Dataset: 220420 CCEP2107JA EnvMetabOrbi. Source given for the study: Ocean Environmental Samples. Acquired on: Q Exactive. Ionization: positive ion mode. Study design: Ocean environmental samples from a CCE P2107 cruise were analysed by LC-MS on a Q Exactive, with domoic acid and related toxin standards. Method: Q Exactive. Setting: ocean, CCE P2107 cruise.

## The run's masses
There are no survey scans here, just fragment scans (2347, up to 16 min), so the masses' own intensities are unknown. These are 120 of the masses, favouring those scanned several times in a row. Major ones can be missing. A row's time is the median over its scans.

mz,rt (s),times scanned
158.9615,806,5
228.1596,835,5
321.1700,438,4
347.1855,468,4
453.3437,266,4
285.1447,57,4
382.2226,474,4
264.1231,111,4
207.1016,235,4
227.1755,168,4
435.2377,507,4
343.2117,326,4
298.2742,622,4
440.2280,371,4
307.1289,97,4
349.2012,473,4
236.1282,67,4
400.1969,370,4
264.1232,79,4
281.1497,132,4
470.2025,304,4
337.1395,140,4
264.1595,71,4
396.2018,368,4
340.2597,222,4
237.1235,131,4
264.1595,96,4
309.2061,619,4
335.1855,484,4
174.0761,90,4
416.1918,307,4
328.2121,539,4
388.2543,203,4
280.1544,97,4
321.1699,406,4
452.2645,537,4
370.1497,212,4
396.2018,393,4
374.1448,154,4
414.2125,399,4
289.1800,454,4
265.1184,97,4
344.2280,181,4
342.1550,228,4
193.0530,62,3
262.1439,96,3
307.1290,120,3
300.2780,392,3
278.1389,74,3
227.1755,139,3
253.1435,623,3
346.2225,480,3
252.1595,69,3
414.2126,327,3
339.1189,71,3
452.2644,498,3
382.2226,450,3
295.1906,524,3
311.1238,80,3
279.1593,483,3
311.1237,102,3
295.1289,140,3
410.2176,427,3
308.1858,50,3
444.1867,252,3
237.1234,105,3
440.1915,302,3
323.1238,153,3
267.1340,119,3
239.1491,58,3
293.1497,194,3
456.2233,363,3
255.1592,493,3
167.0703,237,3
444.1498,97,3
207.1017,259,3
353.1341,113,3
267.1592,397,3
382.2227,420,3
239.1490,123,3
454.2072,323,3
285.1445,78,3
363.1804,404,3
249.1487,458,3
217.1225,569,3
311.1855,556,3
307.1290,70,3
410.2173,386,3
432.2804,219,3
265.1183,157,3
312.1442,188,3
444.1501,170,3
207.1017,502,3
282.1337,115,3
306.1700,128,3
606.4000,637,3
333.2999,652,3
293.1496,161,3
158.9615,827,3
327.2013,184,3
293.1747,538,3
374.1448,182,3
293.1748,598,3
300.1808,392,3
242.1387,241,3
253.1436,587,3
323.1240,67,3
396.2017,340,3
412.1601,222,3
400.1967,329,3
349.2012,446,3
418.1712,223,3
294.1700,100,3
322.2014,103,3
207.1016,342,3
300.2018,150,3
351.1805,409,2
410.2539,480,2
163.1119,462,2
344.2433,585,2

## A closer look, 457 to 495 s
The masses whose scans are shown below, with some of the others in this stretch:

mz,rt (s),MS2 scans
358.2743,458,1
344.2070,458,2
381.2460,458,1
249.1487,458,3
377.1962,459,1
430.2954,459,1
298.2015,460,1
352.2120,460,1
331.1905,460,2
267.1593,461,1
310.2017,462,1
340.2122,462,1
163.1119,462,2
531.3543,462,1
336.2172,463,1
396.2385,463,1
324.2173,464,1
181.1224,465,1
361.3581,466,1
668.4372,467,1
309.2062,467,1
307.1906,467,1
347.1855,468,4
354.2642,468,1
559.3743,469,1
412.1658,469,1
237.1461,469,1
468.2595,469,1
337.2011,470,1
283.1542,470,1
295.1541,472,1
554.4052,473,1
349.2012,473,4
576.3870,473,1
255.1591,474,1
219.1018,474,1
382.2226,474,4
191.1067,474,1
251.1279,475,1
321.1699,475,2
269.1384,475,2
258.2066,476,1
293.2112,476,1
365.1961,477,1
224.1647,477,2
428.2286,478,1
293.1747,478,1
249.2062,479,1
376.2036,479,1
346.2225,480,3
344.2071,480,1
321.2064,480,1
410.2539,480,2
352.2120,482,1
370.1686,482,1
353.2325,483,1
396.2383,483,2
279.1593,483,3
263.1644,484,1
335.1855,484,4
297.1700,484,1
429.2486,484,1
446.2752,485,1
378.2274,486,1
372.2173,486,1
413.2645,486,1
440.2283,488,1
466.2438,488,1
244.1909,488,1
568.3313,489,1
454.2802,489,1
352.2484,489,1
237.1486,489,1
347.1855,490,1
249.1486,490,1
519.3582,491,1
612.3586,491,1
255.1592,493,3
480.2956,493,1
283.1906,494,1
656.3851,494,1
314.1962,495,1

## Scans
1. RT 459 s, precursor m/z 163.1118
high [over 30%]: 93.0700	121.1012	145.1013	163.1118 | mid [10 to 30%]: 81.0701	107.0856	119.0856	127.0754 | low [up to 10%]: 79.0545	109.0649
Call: Ion formula C11H15O+; adduct and structure open. Possibly formed in the source. (p = 1.00).
Annotated peaks:
- 79.0545 C6H7+
- 81.0701 C6H9+
- 93.0700 C7H9+
- 107.0856 C8H11+
- 109.0649 C7H9O+
- 119.0856 C9H11+
- 121.1012 C9H13+
- 145.1013 C11H13+
- 163.1118 precursor

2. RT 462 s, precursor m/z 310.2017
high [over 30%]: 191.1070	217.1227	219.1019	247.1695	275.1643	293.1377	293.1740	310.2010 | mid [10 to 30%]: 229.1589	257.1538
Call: Likely formula C17H24O4 ([M+NH4]+, ion C17H28NO4+). (p = 0.99).
Annotated peaks:
- 191.1070 C12H15O2+
- 217.1227 C14H17O2+
- 229.1589 C16H21O+
- 247.1695 C16H23O2+
- 257.1538 C17H21O2+
- 275.1643 C17H23O3+
- 293.1740 C17H25O4+
- 310.2010 precursor

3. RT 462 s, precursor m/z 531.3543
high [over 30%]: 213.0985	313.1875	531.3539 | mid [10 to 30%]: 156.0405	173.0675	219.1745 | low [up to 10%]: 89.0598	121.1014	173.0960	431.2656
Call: Low-mass fragments fit 121.1014 C9H13+, 89.0598 C4H9O2+. Formula candidates: C29H47N4O5+ 0.33. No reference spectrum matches.

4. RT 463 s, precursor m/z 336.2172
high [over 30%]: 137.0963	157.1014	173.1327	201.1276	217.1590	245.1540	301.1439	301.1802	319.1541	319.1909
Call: Likely formula C19H26O4 ([M+NH4]+, ion C19H30NO4+). (p = 0.99).
Annotated peaks:
- 137.0963 C9H13O+
- 157.1014 C12H13+
- 173.1327 C13H17+
- 201.1276 C14H17O+
- 217.1590 C15H21O+
- 245.1540 C16H21O2+
- 301.1802 C19H25O3+
- 319.1909 C19H27O4+

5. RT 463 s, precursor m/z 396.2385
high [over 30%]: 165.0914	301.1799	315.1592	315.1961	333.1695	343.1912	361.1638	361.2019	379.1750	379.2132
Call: Likely formula C21H30O6 ([M+NH4]+, ion C21H34NO6+). (p = 0.97).
Annotated peaks:
- 165.0914 C10H13O2+
- 301.1799 C19H25O3+
- 315.1592 C19H23O4+
- 315.1961 C20H27O3+
- 333.1695 C19H25O5+
- 343.1912 C21H27O4+
- 361.2019 C21H29O5+

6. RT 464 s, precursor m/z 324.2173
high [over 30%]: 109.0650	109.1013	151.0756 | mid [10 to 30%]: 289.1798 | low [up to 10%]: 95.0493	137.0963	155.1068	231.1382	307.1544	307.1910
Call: Ion formula C18H30NO4+; adduct and structure open. (p = 1.00).
Annotated peaks:
- 95.0493 C6H7O+
- 109.0650 C7H9O+
- 109.1013 C8H13+
- 137.0963 C9H13O+
- 151.0756 C9H11O2+
- 155.1068 C9H15O2+
- 231.1382 C15H19O2+
- 289.1798 C18H25O3+
- 307.1910 C18H27O4+

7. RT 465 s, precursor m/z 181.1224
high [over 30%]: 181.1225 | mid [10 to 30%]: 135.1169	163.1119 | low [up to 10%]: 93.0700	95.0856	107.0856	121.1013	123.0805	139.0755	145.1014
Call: C11H16O2, seen as [M+H]+. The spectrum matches Dihydroactinidiolide, CC1(C)CCCC2(C)OC(=O)C=C12 (MSI level 2).
Annotated peaks:
- 93.0700 C7H9+
- 95.0856 C7H11+
- 107.0856 C8H11+
- 121.1013 C9H13+
- 123.0805 C8H11O+
- 135.1169 C10H15+
- 139.0755 C8H11O2+
- 145.1014 C11H13+
- 163.1119 C11H15O+
- 181.1225 precursor

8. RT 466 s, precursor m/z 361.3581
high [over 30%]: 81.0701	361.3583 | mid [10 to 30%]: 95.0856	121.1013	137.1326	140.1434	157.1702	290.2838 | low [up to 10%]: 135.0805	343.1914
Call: Likely formula C24H44N2 ([M+H]+, ion C24H45N2+). (p = 0.93).
Chance of each structure for C24H44N2 [M+H]+:
- CC(C)=CCCC(C)=CCCC(C)=CCN(CC=C(C)C)CCCCN (in silico): 0.21
- other: 0.79
Annotated peaks:
- 81.0701 C6H9+
- 95.0856 C7H11+
- 121.1013 C9H13+
- 137.1326 C10H17+
- 140.1434 C9H18N+
- 157.1702 C9H21N2+
- 290.2838 C20H36N+
- 361.3583 precursor

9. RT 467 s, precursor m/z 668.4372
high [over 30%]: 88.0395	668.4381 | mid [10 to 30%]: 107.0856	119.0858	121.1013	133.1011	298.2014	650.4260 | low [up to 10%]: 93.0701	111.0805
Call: Ion formula C36H62NO10+; adduct and structure open. (p = 0.99).
Annotated peaks:
- 88.0395 C3H6NO2+
- 93.0701 C7H9+
- 107.0856 C8H11+
- 111.0805 C7H11O+
- 119.0858 C9H11+
- 121.1013 C9H13+
- 133.1011 C10H13+
- 298.2014 C16H28NO4+
- 650.4260 C36H60NO9+
- 668.4381 precursor

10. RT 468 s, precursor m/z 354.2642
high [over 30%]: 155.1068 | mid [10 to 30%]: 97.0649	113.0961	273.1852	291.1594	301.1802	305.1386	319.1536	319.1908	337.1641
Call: Likely formula C20H32O4 ([M+NH4]+, ion C20H36NO4+). (p = 0.73).
Annotated peaks:
- 97.0649 C6H9O+
- 113.0961 C7H13O+
- 155.1068 C9H15O2+
- 273.1852 C18H25O2+

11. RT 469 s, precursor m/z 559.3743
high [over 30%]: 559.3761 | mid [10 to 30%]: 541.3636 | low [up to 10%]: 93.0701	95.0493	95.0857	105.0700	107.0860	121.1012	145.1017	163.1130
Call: Tentative composition C32H51N2O6+. (p = 0.59).
Annotated peaks:
- 93.0701 C7H9+
- 95.0493 C6H7O+
- 95.0857 C7H11+
- 105.0700 C8H9+
- 107.0860 C8H11+
- 121.1012 C9H13+
- 145.1017 C11H13+
- 541.3636 C32H49N2O5+
- 559.3761 precursor

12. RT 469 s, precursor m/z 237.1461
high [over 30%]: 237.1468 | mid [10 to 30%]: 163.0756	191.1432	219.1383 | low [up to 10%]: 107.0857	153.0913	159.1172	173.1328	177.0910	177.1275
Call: Likely formula C12H22O3 ([M+Na]+, ion C12H22NaO3+). Another ion of the same compound would help confirm this. (p = 0.90).
Annotated peaks:
- 107.0857 C8H11+
- 153.0913 C9H13O2+
- 159.1172 C12H15+
- 177.1275 C12H17O+
- 237.1468 precursor

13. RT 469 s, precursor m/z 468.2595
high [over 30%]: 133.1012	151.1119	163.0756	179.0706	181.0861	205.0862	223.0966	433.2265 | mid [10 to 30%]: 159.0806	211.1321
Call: Likely formula C24H34O8 ([M+NH4]+, ion C24H38NO8+). (p = 0.98).
Annotated peaks:
- 133.1012 C10H13+
- 151.1119 C10H15O+
- 159.0806 C11H11O+
- 163.0756 C10H11O2+
- 179.0706 C10H11O3+
- 181.0861 C10H13O3+
- 205.0862 C12H13O3+
- 211.1321 C12H19O3+
- 223.0966 C12H15O4+

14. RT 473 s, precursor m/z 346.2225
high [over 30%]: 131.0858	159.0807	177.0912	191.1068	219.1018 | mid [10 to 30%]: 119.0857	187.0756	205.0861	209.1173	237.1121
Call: Likely calcium adduct ion: CaC12H35N4O3Na+. (p = 0.50)

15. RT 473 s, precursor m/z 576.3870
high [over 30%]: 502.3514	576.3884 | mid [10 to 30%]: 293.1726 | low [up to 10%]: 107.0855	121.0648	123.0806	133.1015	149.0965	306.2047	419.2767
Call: Likely formula C31H55NO7 ([M+Na]+, ion C31H55NNaO7+). (p = 0.87).
Annotated peaks:
- 107.0855 C8H11+
- 121.0648 C8H9O+
- 123.0806 C8H11O+
- 133.1015 C10H13+
- 149.0965 C10H13O+
- 293.1726 C15H26NaO4+
- 306.2047 C16H29NNaO3+
- 419.2767 C23H40NaO5+
- 502.3514 C28H49NNaO5+
- 576.3884 precursor

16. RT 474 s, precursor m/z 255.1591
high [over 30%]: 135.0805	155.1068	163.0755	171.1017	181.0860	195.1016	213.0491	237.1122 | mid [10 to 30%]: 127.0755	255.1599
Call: Likely formula C14H22O4 ([M+H]+, ion C14H23O4+). (p = 0.84).
Annotated peaks:
- 127.0755 C7H11O2+
- 135.0805 C9H11O+
- 155.1068 C9H15O2+
- 171.1017 C9H15O3+
- 181.0860 C10H13O3+
- 195.1016 C11H15O3+
- 255.1599 precursor

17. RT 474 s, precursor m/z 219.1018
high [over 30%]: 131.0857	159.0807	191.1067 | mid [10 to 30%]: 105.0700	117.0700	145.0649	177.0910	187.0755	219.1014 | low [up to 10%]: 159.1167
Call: Ion formula C13H15O3+; adduct and structure open. (p = 1.00).
Annotated peaks:
- 105.0700 C8H9+
- 117.0700 C9H9+
- 131.0857 C10H11+
- 145.0649 C10H9O+
- 159.0807 C11H11O+
- 177.0910 C11H13O2+
- 187.0755 C12H11O2+
- 191.1067 C12H15O2+
- 219.1014 precursor

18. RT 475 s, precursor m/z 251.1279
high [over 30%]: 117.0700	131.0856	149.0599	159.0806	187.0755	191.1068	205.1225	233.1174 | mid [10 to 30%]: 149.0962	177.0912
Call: Ion formula C14H19O4+; adduct and structure open. (p = 1.00).
Annotated peaks:
- 117.0700 C9H9+
- 131.0856 C10H11+
- 149.0599 C9H9O2+
- 149.0962 C10H13O+
- 159.0806 C11H11O+
- 177.0912 C11H13O2+
- 187.0755 C12H11O2+
- 191.1068 C12H15O2+
- 205.1225 C13H17O2+
- 233.1174 C14H17O3+

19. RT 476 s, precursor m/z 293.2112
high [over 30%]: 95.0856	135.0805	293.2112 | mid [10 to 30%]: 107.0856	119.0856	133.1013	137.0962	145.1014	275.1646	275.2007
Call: Ion formula C18H29O3+; adduct and structure open. (p = 1.00).
Annotated peaks:
- 95.0856 C7H11+
- 107.0856 C8H11+
- 119.0856 C9H11+
- 133.1013 C10H13+
- 135.0805 C9H11O+
- 137.0962 C9H13O+
- 145.1014 C11H13+
- 275.2007 C18H27O2+
- 293.2112 precursor

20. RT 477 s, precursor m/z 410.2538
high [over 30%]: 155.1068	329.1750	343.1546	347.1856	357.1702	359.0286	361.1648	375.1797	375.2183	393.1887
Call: Likely formula C22H32O6 ([M+NH4]+, ion C22H36NO6+). (p = 0.95).
Annotated peaks:
- 155.1068 C9H15O2+
- 329.1750 C20H25O4+
- 347.1856 C20H27O5+

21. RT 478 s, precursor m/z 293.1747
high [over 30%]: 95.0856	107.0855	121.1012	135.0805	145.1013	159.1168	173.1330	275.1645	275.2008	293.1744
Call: Ion formula C17H25O4+; adduct and structure open. (p = 0.99).
Annotated peaks:
- 95.0856 C7H11+
- 107.0855 C8H11+
- 121.1012 C9H13+
- 135.0805 C9H11O+
- 145.1013 C11H13+
- 159.1168 C12H15+
- 173.1330 C13H17+
- 275.1645 C17H23O3+
- 293.1744 precursor

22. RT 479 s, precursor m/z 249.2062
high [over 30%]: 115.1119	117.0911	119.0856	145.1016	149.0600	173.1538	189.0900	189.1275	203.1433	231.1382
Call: Likely formula C13H28O4 ([M+H]+, ion C13H29O4+).

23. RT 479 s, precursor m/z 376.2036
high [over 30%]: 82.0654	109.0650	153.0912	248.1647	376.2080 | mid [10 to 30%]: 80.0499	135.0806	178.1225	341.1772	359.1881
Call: Low-mass fragments fit 153.0912 C9H13O2+, 135.0806 C9H11O+, 109.0650 C7H9O+, 82.0654 C5H8N+, 80.0499 C5H6N+. Formula candidates: C22H31ClNO2+ 0.27. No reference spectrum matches.

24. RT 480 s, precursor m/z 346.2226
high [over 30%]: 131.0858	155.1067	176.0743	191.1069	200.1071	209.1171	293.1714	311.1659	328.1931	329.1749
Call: Ion formula C17H32NO6+; adduct and structure open. Another ion of the same compound would help confirm this. (p = 0.97).
Annotated peaks:
- 131.0858 C10H11+
- 155.1067 C9H15O2+

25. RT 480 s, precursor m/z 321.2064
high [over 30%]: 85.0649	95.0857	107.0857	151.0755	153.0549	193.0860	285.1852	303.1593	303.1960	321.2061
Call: Likely formula C19H28O4 ([M+H]+, ion C19H29O4+). (p = 0.75).
Annotated peaks:
- 85.0649 C5H9O+
- 95.0857 C7H11+
- 107.0857 C8H11+
- 151.0755 C9H11O2+
- 153.0549 C8H9O3+
- 193.0860 C11H13O3+
- 285.1852 C19H25O2+
- 303.1960 C19H27O3+
- 321.2061 precursor

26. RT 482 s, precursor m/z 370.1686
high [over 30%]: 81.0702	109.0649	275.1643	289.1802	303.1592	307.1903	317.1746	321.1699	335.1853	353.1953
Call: Likely formula C18H27NO5S ([M+H]+, ion C18H28NO5S+). A better scan would help confirm this. (p = 0.70).
Annotated peaks:
- 81.0702 C6H9+
- 109.0649 C7H9O+
- 275.1643 C17H23O3+
- 289.1802 C18H25O3+
- 303.1592 C18H23O4+
- 307.1903 C18H27O4+
- 321.1699 C18H25O5+

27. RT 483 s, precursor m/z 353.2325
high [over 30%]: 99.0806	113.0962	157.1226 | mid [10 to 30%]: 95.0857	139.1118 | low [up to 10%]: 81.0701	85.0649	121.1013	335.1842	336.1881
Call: Ion formula C20H33O5+; adduct and structure open. (p = 0.96).
Annotated peaks:
- 81.0701 C6H9+
- 85.0649 C5H9O+
- 95.0857 C7H11+
- 99.0806 C6H11O+
- 113.0962 C7H13O+
- 121.1013 C9H13+
- 139.1118 C9H15O+
- 157.1226 C9H17O2+

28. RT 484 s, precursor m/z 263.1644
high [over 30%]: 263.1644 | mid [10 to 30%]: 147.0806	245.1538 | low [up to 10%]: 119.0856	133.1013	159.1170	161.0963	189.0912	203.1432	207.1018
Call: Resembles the [M+H]+ spectrum of Terrecyclic Acid (C=C1C(=O)CC2C3CCC(C(=O)O)C12CC3(C)C, m/z 249.1485); the precursor differs by +CH2. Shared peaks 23, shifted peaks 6. So [M+H]+ of C16H22O3. The formula is firmer than the structure.
Annotated peaks:
- 119.0856 C9H11+
- 133.1013 C10H13+
- 147.0806 C10H11O+
- 159.1170 C12H15+
- 161.0963 C11H13O+
- 189.0912 C12H13O2+
- 203.1432 C14H19O+
- 207.1018 C12H15O3+
- 245.1538 C16H21O2+
- 263.1644 precursor

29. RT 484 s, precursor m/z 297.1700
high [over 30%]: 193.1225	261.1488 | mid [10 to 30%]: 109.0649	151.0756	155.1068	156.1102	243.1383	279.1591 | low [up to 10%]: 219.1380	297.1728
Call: Ion formula C16H25O5+; adduct and structure open. (p = 1.00).
Annotated peaks:
- 109.0649 C7H9O+
- 151.0756 C9H11O2+
- 155.1068 C9H15O2+
- 193.1225 C12H17O2+
- 219.1380 C14H19O2+
- 243.1383 C16H19O2+
- 261.1488 C16H21O3+
- 279.1591 C16H23O4+
- 297.1728 precursor

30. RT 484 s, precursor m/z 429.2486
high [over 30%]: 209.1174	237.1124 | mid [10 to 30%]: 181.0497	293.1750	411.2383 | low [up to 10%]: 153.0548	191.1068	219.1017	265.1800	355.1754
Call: Ion formula C22H37O8+; adduct and structure open. (p = 0.98).
Annotated peaks:
- 153.0548 C8H9O3+
- 181.0497 C9H9O4+
- 191.1068 C12H15O2+
- 209.1174 C12H17O3+
- 219.1017 C13H15O3+
- 237.1124 C13H17O4+
- 293.1750 C17H25O4+
- 355.1754 C18H27O7+
- 411.2383 C22H35O7+

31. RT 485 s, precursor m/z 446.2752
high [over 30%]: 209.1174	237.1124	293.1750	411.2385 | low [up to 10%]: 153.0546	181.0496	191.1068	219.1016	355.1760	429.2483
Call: Likely formula C22H36O8 ([M+NH4]+, ion C22H40NO8+). (p = 0.81).
Annotated peaks:
- 181.0496 C9H9O4+
- 191.1068 C12H15O2+
- 209.1174 C12H17O3+
- 219.1016 C13H15O3+
- 237.1124 C13H17O4+
- 411.2385 C22H35O7+
- 429.2483 C22H37O8+

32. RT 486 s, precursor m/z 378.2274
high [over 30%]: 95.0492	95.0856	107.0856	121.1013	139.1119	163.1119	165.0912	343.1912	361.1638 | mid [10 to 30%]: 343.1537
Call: Likely formula C21H28O5 ([M+NH4]+, ion C21H32NO5+). (p = 0.95).
Annotated peaks:
- 95.0492 C6H7O+
- 95.0856 C7H11+
- 107.0856 C8H11+
- 121.1013 C9H13+
- 139.1119 C9H15O+
- 163.1119 C11H15O+
- 165.0912 C10H13O2+
- 343.1912 C21H27O4+

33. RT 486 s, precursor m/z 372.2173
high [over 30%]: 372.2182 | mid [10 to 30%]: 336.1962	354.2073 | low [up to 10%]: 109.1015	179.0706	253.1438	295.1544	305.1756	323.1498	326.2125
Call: Ion formula C22H30NO4+; adduct and structure open. (p = 0.97).
Annotated peaks:
- 109.1015 C8H13+
- 179.0706 C10H11O3+
- 253.1438 C14H21O4+
- 305.1756 C18H25O4+
- 326.2125 C21H28NO2+
- 336.1962 C22H26NO2+
- 354.2073 C22H28NO3+
- 372.2182 precursor

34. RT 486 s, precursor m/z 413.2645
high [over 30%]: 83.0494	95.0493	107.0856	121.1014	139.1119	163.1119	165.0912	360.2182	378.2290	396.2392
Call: Likely formula C21H33NO6 ([M+NH4]+, ion C21H37N2O6+). (p = 0.87).
Annotated peaks:
- 83.0494 C5H7O+
- 95.0493 C6H7O+
- 107.0856 C8H11+
- 121.1014 C9H13+
- 139.1119 C9H15O+
- 163.1119 C11H15O+
- 165.0912 C10H13O2+
- 360.2182 C21H30NO4+
- 396.2392 C21H34NO6+

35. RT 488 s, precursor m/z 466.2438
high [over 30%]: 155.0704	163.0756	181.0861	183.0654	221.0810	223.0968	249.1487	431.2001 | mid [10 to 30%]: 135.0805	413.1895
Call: Likely formula C24H32O8 ([M+NH4]+, ion C24H36NO8+). (p = 0.96).
Annotated peaks:
- 135.0805 C9H11O+
- 155.0704 C8H11O3+
- 163.0756 C10H11O2+
- 181.0861 C10H13O3+
- 183.0654 C9H11O4+
- 221.0810 C12H13O4+
- 223.0968 C12H15O4+
- 249.1487 C15H21O3+

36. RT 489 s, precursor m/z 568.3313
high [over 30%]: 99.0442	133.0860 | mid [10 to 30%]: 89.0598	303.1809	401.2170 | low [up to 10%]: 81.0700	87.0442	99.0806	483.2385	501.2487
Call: Likely formula C26H46O12 ([M+NH4]+, ion C26H50NO12+). (p = 0.92).
Annotated peaks:
- 81.0700 C6H9+
- 87.0442 C4H7O2+
- 89.0598 C4H9O2+
- 99.0442 C5H7O2+
- 99.0806 C6H11O+
- 133.0860 C6H13O3+
- 303.1809 C15H27O6+

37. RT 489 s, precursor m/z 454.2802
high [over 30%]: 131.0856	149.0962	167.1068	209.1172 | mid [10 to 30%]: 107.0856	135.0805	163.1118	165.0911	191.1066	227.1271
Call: Likely formula C24H36O7 ([M+NH4]+, ion C24H40NO7+). (p = 0.99).
Annotated peaks:
- 107.0856 C8H11+
- 131.0856 C10H11+
- 135.0805 C9H11O+
- 149.0962 C10H13O+
- 163.1118 C11H15O+
- 165.0911 C10H13O2+
- 167.1068 C10H15O2+
- 191.1066 C12H15O2+
- 209.1172 C12H17O3+
- 227.1271 C12H19O4+

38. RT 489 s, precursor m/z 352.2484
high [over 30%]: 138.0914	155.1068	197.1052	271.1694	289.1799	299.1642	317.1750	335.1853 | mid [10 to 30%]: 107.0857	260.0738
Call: Ion formula C20H34NO4+; adduct and structure open. (p = 0.99).
Annotated peaks:
- 107.0857 C8H11+
- 155.1068 C9H15O2+
- 197.1052 C10H15NO3+•
- 271.1694 C18H23O2+
- 289.1799 C18H25O3+

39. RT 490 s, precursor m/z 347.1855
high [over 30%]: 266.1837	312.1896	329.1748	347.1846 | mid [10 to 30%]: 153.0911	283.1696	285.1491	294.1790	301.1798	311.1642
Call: Ion formula C20H27O5+; adduct and structure open. (p = 0.99).
Annotated peaks:
- 153.0911 C9H13O2+
- 283.1696 C19H23O2+
- 285.1491 C18H21O3+
- 301.1798 C19H25O3+
- 311.1642 C20H23O3+
- 329.1748 C20H25O4+
- 347.1846 precursor

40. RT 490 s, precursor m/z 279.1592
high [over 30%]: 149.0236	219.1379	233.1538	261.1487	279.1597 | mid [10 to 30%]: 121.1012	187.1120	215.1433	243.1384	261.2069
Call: Likely formula C16H22O4 ([M+H]+, ion C16H23O4+). (p = 0.93).
Annotated peaks:
- 121.1012 C9H13+
- 149.0236 C8H5O3+
- 187.1120 C13H15O+
- 215.1433 C15H19O+
- 219.1379 C14H19O2+
- 233.1538 C15H21O2+
- 243.1384 C16H19O2+
- 261.1487 C16H21O3+
- 279.1597 precursor

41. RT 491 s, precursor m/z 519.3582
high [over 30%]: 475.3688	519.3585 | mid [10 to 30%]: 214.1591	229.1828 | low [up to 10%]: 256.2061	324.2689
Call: Likely formula C33H46N2O3 ([M+H]+, ion C33H47N2O3+). (p = 0.73).
Annotated peaks:
- 214.1591 C15H20N+
- 229.1828 C16H23N+•
- 256.2061 C18H26N+
- 324.2689 C23H34N+
- 475.3688 C32H47N2O+
- 519.3585 precursor

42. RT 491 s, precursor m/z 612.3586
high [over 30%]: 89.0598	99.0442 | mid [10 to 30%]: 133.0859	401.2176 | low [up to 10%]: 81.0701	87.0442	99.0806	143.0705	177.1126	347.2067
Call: Likely formula C28H50O13 ([M+NH4]+, ion C28H54NO13+). (p = 0.98).
Annotated peaks:
- 81.0701 C6H9+
- 87.0442 C4H7O2+
- 89.0598 C4H9O2+
- 99.0442 C5H7O2+
- 99.0806 C6H11O+
- 133.0859 C6H13O3+
- 143.0705 C7H11O3+
- 177.1126 C8H17O4+
- 347.2067 C17H31O7+

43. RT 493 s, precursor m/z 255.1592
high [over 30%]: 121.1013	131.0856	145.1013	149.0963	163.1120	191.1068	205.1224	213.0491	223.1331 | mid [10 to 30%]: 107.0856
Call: Likely formula C14H22O4 ([M+H]+, ion C14H23O4+). (p = 0.96).
Annotated peaks:
- 107.0856 C8H11+
- 121.1013 C9H13+
- 131.0856 C10H11+
- 145.1013 C11H13+
- 149.0963 C10H13O+
- 163.1120 C11H15O+
- 191.1068 C12H15O2+
- 205.1224 C13H17O2+
- 223.1331 C13H19O3+

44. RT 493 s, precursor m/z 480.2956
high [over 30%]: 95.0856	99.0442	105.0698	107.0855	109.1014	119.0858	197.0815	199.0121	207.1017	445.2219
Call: Ion formula C26H42NO7+; adduct and structure open. (p = 0.99).
Annotated peaks:
- 95.0856 C7H11+
- 99.0442 C5H7O2+
- 105.0698 C8H9+
- 107.0855 C8H11+
- 109.1014 C8H13+
- 119.0858 C9H11+
- 197.0815 C10H13O4+
- 199.0121 C7H5NO6+•
- 207.1017 C12H15O3+

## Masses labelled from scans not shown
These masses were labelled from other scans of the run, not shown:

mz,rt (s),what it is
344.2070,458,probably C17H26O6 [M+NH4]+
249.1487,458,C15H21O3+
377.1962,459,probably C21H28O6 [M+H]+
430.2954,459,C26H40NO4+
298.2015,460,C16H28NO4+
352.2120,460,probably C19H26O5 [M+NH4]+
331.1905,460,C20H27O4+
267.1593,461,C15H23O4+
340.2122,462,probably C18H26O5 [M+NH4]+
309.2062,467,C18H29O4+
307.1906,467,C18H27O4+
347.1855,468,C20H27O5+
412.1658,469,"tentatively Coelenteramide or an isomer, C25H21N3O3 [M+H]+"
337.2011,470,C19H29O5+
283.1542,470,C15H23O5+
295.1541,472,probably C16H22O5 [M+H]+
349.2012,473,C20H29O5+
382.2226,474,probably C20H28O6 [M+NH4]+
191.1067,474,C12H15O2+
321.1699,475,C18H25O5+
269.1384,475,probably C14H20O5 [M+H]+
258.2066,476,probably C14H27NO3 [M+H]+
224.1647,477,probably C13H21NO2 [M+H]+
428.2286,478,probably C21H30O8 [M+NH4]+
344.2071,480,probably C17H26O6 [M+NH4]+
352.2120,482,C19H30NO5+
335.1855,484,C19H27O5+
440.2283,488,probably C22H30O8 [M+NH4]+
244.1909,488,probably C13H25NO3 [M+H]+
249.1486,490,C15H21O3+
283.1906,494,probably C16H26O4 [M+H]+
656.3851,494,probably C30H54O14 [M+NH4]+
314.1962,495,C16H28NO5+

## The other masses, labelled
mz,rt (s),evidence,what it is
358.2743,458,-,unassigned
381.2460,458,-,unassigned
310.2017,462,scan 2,probably C17H24O4 [M+NH4]+
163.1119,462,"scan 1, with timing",probably [M+H-H2O]+ of the molecule that gives 181.1224 (putatively Dihydroactinidiolide)
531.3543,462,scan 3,unassigned
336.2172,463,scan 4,probably C19H26O4 [M+NH4]+
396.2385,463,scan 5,probably C21H30O6 [M+NH4]+
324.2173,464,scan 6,C18H30NO4+
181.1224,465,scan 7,"putatively Dihydroactinidiolide, C11H16O2 [M+H]+"
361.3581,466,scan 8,probably C24H44N2 [M+H]+
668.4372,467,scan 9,C36H62NO10+
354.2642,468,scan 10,probably C20H32O4 [M+NH4]+
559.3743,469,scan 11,tentatively C32H51N2O6+
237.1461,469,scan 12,probably C12H22O3 [M+Na]+
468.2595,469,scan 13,probably C24H34O8 [M+NH4]+
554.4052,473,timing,probably [M+H]+ of the molecule that gives 576.3870 (C31H55NO7)
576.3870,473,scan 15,probably C31H55NO7 [M+Na]+
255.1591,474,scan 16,probably C14H22O4 [M+H]+
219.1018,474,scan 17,C13H15O3+
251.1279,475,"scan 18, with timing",probably [M+H-H2O]+ of the molecule that gives 269.1384 (C14H20O5)
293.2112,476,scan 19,C18H29O3+
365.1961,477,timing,probably [M+H]+ of the molecule that gives 382.2226 (C20H28O6)
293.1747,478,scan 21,C17H25O4+
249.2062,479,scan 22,probably C13H28O4 [M+H]+
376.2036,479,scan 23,unassigned
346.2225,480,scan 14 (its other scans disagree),probably a calcium adduct ion
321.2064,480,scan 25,probably C19H28O4 [M+H]+
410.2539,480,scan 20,probably C22H32O6 [M+NH4]+
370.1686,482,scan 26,probably C18H27NO5S [M+H]+
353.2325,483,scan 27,C20H33O5+
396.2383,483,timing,probably [M+H]+ of the molecule that gives 413.2645 (C21H33NO6)
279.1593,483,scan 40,probably C16H22O4 [M+H]+
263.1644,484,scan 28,probably C16H22O3 [M+H]+
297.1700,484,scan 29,C16H25O5+
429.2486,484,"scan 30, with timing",probably [M+H]+ of the molecule that gives 446.2752 (C22H36O8)
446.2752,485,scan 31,probably C22H36O8 [M+NH4]+
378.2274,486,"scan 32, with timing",probably [M+H-H2O]+ of the molecule that gives 413.2645 (C21H33NO6)
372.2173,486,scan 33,C22H30NO4+
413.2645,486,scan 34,probably C21H33NO6 [M+NH4]+
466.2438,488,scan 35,probably C24H32O8 [M+NH4]+
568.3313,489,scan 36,probably C26H46O12 [M+NH4]+
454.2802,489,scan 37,probably C24H36O7 [M+NH4]+
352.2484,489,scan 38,C20H34NO4+
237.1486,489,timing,probably [M+H-H2O]+ of the molecule that gives 255.1592 (C14H22O4)
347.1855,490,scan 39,C20H27O5+
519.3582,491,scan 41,probably C33H46N2O3 [M+H]+
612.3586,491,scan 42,probably C28H50O13 [M+NH4]+
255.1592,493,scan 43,probably C14H22O4 [M+H]+
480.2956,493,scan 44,C26H42NO7+

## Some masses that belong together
- At 465 s, 2 masses probably come from one molecule, putatively Dihydroactinidiolide (C11H16O2): 181.1224 [M+H]+ and 163.1119 [M+H-H2O]+.
- At 473 s, 2 masses probably come from one molecule, C31H55NO7: 576.3870 [M+Na]+ and 554.4052 [M+H]+.
- At 474 s, 2 masses probably come from one molecule, C20H28O6: 382.2226 [M+NH4]+ and 365.1961 [M+H]+.
- At 475 s, 2 masses probably come from one molecule, C14H20O5: 269.1384 [M+H]+ and 251.1279 [M+H-H2O]+.
- At 485 s, 2 masses probably come from one molecule, C22H36O8: 446.2752 [M+NH4]+ and 429.2486 [M+H]+.
- At 486 s, 3 masses probably come from one molecule, C21H33NO6: 413.2645 [M+NH4]+, 396.2383 [M+H]+ and 378.2274 [M+H-H2O]+.
- At 493 s, 2 masses probably come from one molecule, C14H22O4: 255.1592 [M+H]+ and 237.1486 [M+H-H2O]+.